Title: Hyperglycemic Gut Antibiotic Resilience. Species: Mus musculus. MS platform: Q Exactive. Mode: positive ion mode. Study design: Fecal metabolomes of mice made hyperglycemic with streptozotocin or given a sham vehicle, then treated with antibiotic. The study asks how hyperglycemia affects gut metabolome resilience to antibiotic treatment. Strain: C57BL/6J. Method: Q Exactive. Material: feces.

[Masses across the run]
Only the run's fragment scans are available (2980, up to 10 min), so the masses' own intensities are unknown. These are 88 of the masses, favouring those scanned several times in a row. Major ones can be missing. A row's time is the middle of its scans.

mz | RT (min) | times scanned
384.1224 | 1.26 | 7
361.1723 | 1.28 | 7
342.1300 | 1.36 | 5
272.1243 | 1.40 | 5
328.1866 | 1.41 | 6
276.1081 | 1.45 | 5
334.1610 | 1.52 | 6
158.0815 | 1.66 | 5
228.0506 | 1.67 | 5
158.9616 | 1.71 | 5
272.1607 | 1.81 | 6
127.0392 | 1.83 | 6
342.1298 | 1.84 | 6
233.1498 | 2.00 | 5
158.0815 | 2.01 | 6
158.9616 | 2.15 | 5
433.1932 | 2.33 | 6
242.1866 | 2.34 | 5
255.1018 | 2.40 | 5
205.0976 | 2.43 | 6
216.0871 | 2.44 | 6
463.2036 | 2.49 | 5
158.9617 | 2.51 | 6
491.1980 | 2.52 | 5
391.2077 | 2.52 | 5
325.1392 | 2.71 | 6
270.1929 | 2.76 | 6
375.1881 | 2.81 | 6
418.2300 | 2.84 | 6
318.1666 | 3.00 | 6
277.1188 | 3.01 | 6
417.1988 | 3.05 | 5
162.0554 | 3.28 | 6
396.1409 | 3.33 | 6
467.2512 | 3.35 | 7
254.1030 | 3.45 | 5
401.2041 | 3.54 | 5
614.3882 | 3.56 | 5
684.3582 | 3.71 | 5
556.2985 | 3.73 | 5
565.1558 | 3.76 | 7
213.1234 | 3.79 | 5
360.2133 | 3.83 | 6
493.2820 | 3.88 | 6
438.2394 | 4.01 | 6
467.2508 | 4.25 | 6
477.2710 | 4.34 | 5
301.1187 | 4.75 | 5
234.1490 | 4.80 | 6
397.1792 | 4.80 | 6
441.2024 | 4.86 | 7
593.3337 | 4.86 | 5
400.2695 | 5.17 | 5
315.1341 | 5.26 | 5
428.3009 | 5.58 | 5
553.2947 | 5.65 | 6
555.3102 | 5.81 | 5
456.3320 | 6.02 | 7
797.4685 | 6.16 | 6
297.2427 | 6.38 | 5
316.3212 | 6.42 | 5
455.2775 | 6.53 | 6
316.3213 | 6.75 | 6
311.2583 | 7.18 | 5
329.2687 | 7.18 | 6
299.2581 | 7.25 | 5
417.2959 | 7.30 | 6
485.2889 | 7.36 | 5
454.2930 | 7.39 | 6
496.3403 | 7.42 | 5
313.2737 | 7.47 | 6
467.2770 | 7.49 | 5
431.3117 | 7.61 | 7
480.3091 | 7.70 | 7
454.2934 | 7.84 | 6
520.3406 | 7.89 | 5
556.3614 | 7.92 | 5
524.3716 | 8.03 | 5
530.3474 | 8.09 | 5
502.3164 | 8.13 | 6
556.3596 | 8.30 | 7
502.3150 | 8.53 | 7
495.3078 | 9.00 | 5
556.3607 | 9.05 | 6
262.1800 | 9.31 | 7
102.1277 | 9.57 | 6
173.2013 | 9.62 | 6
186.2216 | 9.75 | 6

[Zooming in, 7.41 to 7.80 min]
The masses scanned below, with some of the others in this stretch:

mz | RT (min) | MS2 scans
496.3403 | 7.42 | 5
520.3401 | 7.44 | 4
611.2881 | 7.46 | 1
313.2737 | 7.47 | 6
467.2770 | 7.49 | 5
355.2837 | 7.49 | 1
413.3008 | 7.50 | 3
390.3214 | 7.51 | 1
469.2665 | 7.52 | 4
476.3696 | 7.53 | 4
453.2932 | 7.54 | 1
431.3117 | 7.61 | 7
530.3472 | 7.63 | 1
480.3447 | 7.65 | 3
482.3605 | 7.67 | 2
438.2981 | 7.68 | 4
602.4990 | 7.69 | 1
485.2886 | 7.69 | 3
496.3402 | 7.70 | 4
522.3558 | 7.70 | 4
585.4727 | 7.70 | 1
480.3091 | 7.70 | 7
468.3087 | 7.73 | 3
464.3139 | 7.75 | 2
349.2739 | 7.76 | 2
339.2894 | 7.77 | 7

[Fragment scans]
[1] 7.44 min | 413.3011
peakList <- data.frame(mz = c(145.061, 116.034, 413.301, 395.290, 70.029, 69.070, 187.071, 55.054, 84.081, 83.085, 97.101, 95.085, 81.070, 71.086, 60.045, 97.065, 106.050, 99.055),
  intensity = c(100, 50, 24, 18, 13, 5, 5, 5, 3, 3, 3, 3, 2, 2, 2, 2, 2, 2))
Composition C22H41N2O5+; not identified further. (p = 0.99). Class: Carboxylic acids and derivatives.
Fragment ions:
- m/z 413.301 C22H41N2O5+ (precursor)
- m/z 395.290 C22H39N2O4+ (H2O lost)
- m/z 187.071 C7H11N2O4+
- m/z 145.061 C5H9N2O3+
- m/z 116.034 C4H6NO3+
- m/z 70.029 C3H4NO+
- m/z 69.070 C5H9+
- m/z 55.054 C4H7+

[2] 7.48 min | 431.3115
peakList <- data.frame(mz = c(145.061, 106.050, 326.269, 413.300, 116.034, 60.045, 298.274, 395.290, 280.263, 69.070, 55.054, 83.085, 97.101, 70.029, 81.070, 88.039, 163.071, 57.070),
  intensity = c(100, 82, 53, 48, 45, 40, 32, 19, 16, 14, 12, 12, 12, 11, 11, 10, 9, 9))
C22H43N2O6+; most likely C22H42N2O6 as [M+H]+. No structure assigned. (p = 0.98). Class: Carboxylic acids and derivatives.
Fragment ions:
- m/z 413.300 C22H41N2O5+ (H2O lost)
- m/z 395.290 C22H39N2O4+ (2 H2O lost)
- m/z 326.269 C19H36NO3+
- m/z 298.274 C18H36NO2+
- m/z 280.263 C18H34NO+
- m/z 163.071 C5H11N2O4+
- m/z 145.061 C5H9N2O3+
- m/z 116.034 C4H6NO3+
- m/z 106.050 C3H8NO3+
- m/z 97.101 C7H13+
- m/z 88.039 C3H6NO2+
- m/z 83.085 C6H11+
- m/z 81.070 C6H9+
- m/z 70.029 C3H4NO+
- m/z 69.070 C5H9+
- m/z 60.045 C2H6NO+
- m/z 57.070 C4H9+
- m/z 55.054 C4H7+

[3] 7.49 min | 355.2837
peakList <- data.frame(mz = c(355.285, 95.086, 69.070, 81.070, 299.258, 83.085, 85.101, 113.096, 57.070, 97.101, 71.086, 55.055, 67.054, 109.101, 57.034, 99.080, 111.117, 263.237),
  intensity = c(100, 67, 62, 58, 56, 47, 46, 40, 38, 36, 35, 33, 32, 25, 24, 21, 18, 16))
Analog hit: MG 16:1 | [M+H-H2O]+ | delta +44.0262 | +C2H4O. That gives C21H39O4+. The link is tentative.
Fragment ions:
- m/z 355.285 C21H39O4+ (precursor)
- m/z 263.237 C18H31O+ (C3H8O3 lost)
- m/z 113.096 C7H13O+
- m/z 111.117 C8H15+
- m/z 109.101 C8H13+
- m/z 99.080 C6H11O+
- m/z 97.101 C7H13+
- m/z 95.086 C7H11+
- m/z 85.101 C6H13+
- m/z 83.085 C6H11+
- m/z 81.070 C6H9+
- m/z 71.086 C5H11+
- m/z 69.070 C5H9+
- m/z 67.054 C5H7+
- m/z 57.070 C4H9+
- m/z 57.034 C3H5O+
- m/z 55.055 C4H7+

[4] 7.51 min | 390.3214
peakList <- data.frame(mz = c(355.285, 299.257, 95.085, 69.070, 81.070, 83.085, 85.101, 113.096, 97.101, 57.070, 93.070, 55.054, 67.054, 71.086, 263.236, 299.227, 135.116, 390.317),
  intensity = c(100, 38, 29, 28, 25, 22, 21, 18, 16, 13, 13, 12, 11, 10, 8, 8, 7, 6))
Tentatively the lipid MG 18:1;O (C21H40O5, [M+NH4]+). (p = 0.67).
Fragment ions:
- m/z 355.285 C21H39O4+ (H2O + NH3 lost)
- m/z 299.257 C18H35O3+ (C3H9NO2 lost)
- m/z 135.116 C10H15+
- m/z 113.096 C7H13O+
- m/z 97.101 C7H13+
- m/z 95.085 C7H11+
- m/z 93.070 C7H9+
- m/z 85.101 C6H13+
- m/z 83.085 C6H11+
- m/z 81.070 C6H9+
- m/z 71.086 C5H11+
- m/z 69.070 C5H9+
- m/z 67.054 C5H7+
- m/z 57.070 C4H9+
- m/z 55.054 C4H7+

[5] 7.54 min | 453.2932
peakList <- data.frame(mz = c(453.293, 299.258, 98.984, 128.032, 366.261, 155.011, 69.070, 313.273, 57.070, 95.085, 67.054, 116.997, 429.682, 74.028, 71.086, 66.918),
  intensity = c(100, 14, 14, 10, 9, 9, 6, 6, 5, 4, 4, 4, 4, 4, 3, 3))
Appears at about the same time as scan 2, and together they fit one molecule, C22H42N2O6, as [M+H]+ there and [M+Na]+ here. So this ion is probably C22H42N2NaO6+.
Fragment ions:
- m/z 453.293 C22H42N2NaO6+ (precursor)
- m/z 366.261 C19H37NNaO4+ (C3H5NO2 lost)
- m/z 313.273 C19H37O3+
- m/z 299.258 C18H35O3+
- m/z 128.032 C3H7NNaO3+
- m/z 95.085 C7H11+
- m/z 71.086 C5H11+
- m/z 69.070 C5H9+
- m/z 67.054 C5H7+
- m/z 57.070 C4H9+

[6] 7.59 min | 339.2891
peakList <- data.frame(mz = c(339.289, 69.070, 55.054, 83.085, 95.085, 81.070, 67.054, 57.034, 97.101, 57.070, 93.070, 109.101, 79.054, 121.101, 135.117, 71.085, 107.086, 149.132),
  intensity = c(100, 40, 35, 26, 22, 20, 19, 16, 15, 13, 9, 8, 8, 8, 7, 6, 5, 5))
Composition C21H39O3+; not identified further. (p = 1.00). Class: Glycerolipids. Possibly formed in the source.
Fragment ions:
- m/z 339.289 C21H39O3+ (precursor)
- m/z 149.132 C11H17+
- m/z 135.117 C10H15+
- m/z 121.101 C9H13+
- m/z 109.101 C8H13+
- m/z 107.086 C8H11+
- m/z 97.101 C7H13+
- m/z 95.085 C7H11+
- m/z 93.070 C7H9+
- m/z 83.085 C6H11+
- m/z 81.070 C6H9+
- m/z 79.054 C6H7+
- m/z 71.085 C5H11+
- m/z 69.070 C5H9+
- m/z 67.054 C5H7+
- m/z 57.070 C4H9+
- m/z 57.034 C3H5O+
- m/z 55.054 C4H7+

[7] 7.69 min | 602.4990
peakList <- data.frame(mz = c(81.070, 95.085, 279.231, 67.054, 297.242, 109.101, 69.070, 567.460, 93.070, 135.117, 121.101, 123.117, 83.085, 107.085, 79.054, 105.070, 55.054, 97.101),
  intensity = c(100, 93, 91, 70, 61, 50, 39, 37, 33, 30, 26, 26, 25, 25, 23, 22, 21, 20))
Composition C34H68NO7+; not identified further. (p = 0.94).
Fragment ions:
- m/z 567.460 C34H63O6+ (H2O + NH3 lost)
- m/z 297.242 C18H33O3+
- m/z 279.231 C18H31O2+
- m/z 135.117 C10H15+
- m/z 123.117 C9H15+
- m/z 121.101 C9H13+
- m/z 109.101 C8H13+
- m/z 107.085 C8H11+
- m/z 105.070 C8H9+
- m/z 97.101 C7H13+
- m/z 95.085 C7H11+
- m/z 93.070 C7H9+
- m/z 83.085 C6H11+
- m/z 81.070 C6H9+
- m/z 79.054 C6H7+
- m/z 69.070 C5H9+
- m/z 67.054 C5H7+
- m/z 55.054 C4H7+

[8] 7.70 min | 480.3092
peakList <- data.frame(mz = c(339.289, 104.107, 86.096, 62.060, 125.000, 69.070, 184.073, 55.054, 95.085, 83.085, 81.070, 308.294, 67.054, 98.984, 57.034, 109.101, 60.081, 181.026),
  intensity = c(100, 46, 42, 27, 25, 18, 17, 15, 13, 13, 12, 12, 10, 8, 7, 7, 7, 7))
Composition C23H47NO7P+; not identified further. (p = 1.00). Class: Glycerophospholipids.
Fragment ions:
- m/z 339.289 C21H39O3+
- m/z 184.073 C5H15NO4P+
- m/z 181.026 C5H10O5P+
- m/z 125.000 C2H6O4P+
- m/z 109.101 C8H13+
- m/z 104.107 C5H14NO+
- m/z 98.984 H4O4P+
- m/z 95.085 C7H11+
- m/z 86.096 C5H12N+
- m/z 83.085 C6H11+
- m/z 81.070 C6H9+
- m/z 69.070 C5H9+
- m/z 67.054 C5H7+
- m/z 62.060 C2H8NO+
- m/z 60.081 C3H10N+
- m/z 57.034 C3H5O+
- m/z 55.054 C4H7+

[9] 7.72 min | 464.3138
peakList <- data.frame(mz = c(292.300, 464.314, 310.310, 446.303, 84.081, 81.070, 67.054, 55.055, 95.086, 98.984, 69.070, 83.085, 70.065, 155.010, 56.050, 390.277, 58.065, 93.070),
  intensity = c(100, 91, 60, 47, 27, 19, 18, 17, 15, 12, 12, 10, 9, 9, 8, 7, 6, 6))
C23H47NO6P+; most likely C23H46NO6P as [M+H]+. No structure assigned. (p = 0.96). Class: Glycerophospholipids.
Structure candidates for C23H46NO6P [M+H]+, most likely first:
- CCCCCC=CCC=CCCCCCCCCNCCOP(=O)(O)OCC(O)CO (in silico), p=0.13
- something else, p=0.87
Fragment ions:
- m/z 464.314 C23H47NO6P+ (precursor)
- m/z 446.303 C23H45NO5P+ (H2O lost)
- m/z 390.277 C20H41NO4P+ (C3H6O2 lost)
- m/z 310.310 C20H40NO+
- m/z 292.300 C20H38N+
- m/z 155.010 C3H8O5P+
- m/z 98.984 H4O4P+
- m/z 95.086 C7H11+
- m/z 93.070 C7H9+
- m/z 84.081 C5H10N+
- m/z 83.085 C6H11+
- m/z 81.070 C6H9+
- m/z 70.065 C4H8N+
- m/z 69.070 C5H9+
- m/z 67.054 C5H7+
- m/z 58.065 C3H8N+
- m/z 56.050 C3H6N+
- m/z 55.055 C4H7+

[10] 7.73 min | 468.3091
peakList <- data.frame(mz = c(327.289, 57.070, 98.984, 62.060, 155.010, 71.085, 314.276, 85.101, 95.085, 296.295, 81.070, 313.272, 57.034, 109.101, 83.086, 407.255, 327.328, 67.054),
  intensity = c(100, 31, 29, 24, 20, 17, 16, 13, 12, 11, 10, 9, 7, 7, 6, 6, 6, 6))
lysophosphatidylethanolamine; LPE 17:0; C22H46NO7P; [M+H]+.
Fragment ions:
- m/z 407.255 C20H40O6P+ (C2H7NO lost)
- m/z 327.289 C20H39O3+
- m/z 296.295 C19H38NO+
- m/z 155.010 C3H8O5P+
- m/z 109.101 C8H13+
- m/z 98.984 H4O4P+
- m/z 95.085 C7H11+
- m/z 85.101 C6H13+
- m/z 83.086 C6H11+
- m/z 81.070 C6H9+
- m/z 71.085 C5H11+
- m/z 67.054 C5H7+
- m/z 62.060 C2H8NO+
- m/z 57.070 C4H9+
- m/z 57.034 C3H5O+

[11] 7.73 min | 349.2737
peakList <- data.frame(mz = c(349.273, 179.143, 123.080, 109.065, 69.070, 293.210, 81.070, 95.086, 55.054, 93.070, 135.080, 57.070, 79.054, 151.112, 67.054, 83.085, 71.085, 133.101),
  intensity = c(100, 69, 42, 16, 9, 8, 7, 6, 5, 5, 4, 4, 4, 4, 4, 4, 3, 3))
Composition C22H37O3+; not identified further. (p = 1.00). Class: Fatty Acyls.
Fragment ions:
- m/z 349.273 C22H37O3+ (precursor)
- m/z 293.210 C18H29O3+ (C4H8 lost)
- m/z 179.143 C12H19O+
- m/z 151.112 C10H15O+
- m/z 135.080 C9H11O+
- m/z 133.101 C10H13+
- m/z 123.080 C8H11O+
- m/z 109.065 C7H9O+
- m/z 95.086 C7H11+
- m/z 93.070 C7H9+
- m/z 83.085 C6H11+
- m/z 81.070 C6H9+
- m/z 79.054 C6H7+
- m/z 71.085 C5H11+
- m/z 69.070 C5H9+
- m/z 67.054 C5H7+
- m/z 57.070 C4H9+
- m/z 55.054 C4H7+

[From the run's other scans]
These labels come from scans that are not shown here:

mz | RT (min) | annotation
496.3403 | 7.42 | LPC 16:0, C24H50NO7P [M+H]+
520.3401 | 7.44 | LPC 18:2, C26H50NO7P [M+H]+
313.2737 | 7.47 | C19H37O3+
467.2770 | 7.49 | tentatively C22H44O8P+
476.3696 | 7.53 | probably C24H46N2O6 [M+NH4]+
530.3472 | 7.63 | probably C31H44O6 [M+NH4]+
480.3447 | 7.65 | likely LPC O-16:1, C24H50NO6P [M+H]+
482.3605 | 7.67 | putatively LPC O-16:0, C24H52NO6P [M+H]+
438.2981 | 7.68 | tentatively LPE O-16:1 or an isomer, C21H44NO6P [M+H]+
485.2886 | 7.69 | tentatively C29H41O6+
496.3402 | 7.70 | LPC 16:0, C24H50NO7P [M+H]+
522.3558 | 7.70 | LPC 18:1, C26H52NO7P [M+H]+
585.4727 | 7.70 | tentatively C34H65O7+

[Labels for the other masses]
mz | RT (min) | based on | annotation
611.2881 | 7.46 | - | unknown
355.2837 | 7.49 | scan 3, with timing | probably [M+H-H2O]+ of the molecule that gives 390.3214 (tentatively MG 18:1;O)
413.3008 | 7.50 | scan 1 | C22H41N2O5+
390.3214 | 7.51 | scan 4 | tentatively MG 18:1;O, C21H40O5 [M+NH4]+
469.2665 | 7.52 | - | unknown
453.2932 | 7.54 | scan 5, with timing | probably [M+Na]+ of the molecule that gives 431.3117 (C22H42N2O6)
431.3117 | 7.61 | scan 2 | probably C22H42N2O6 [M+H]+
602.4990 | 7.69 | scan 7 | C34H68NO7+
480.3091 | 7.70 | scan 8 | C23H47NO7P+
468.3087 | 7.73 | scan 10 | LPE 17:0, C22H46NO7P [M+H]+
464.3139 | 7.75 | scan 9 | probably C23H46NO6P [M+H]+
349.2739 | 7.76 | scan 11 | C22H37O3+
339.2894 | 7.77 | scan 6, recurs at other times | C21H39O3+ (perhaps background, or a peak's tail)

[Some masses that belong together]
- At 7.51 min, 2 masses probably come from one molecule, tentatively MG 18:1;O (C21H40O5): 390.3214 [M+NH4]+ and 355.2837 [M+H-H2O]+.
- At 7.61 min, 2 masses probably come from one molecule, C22H42N2O6: 431.3117 [M+H]+ and 453.2932 [M+Na]+.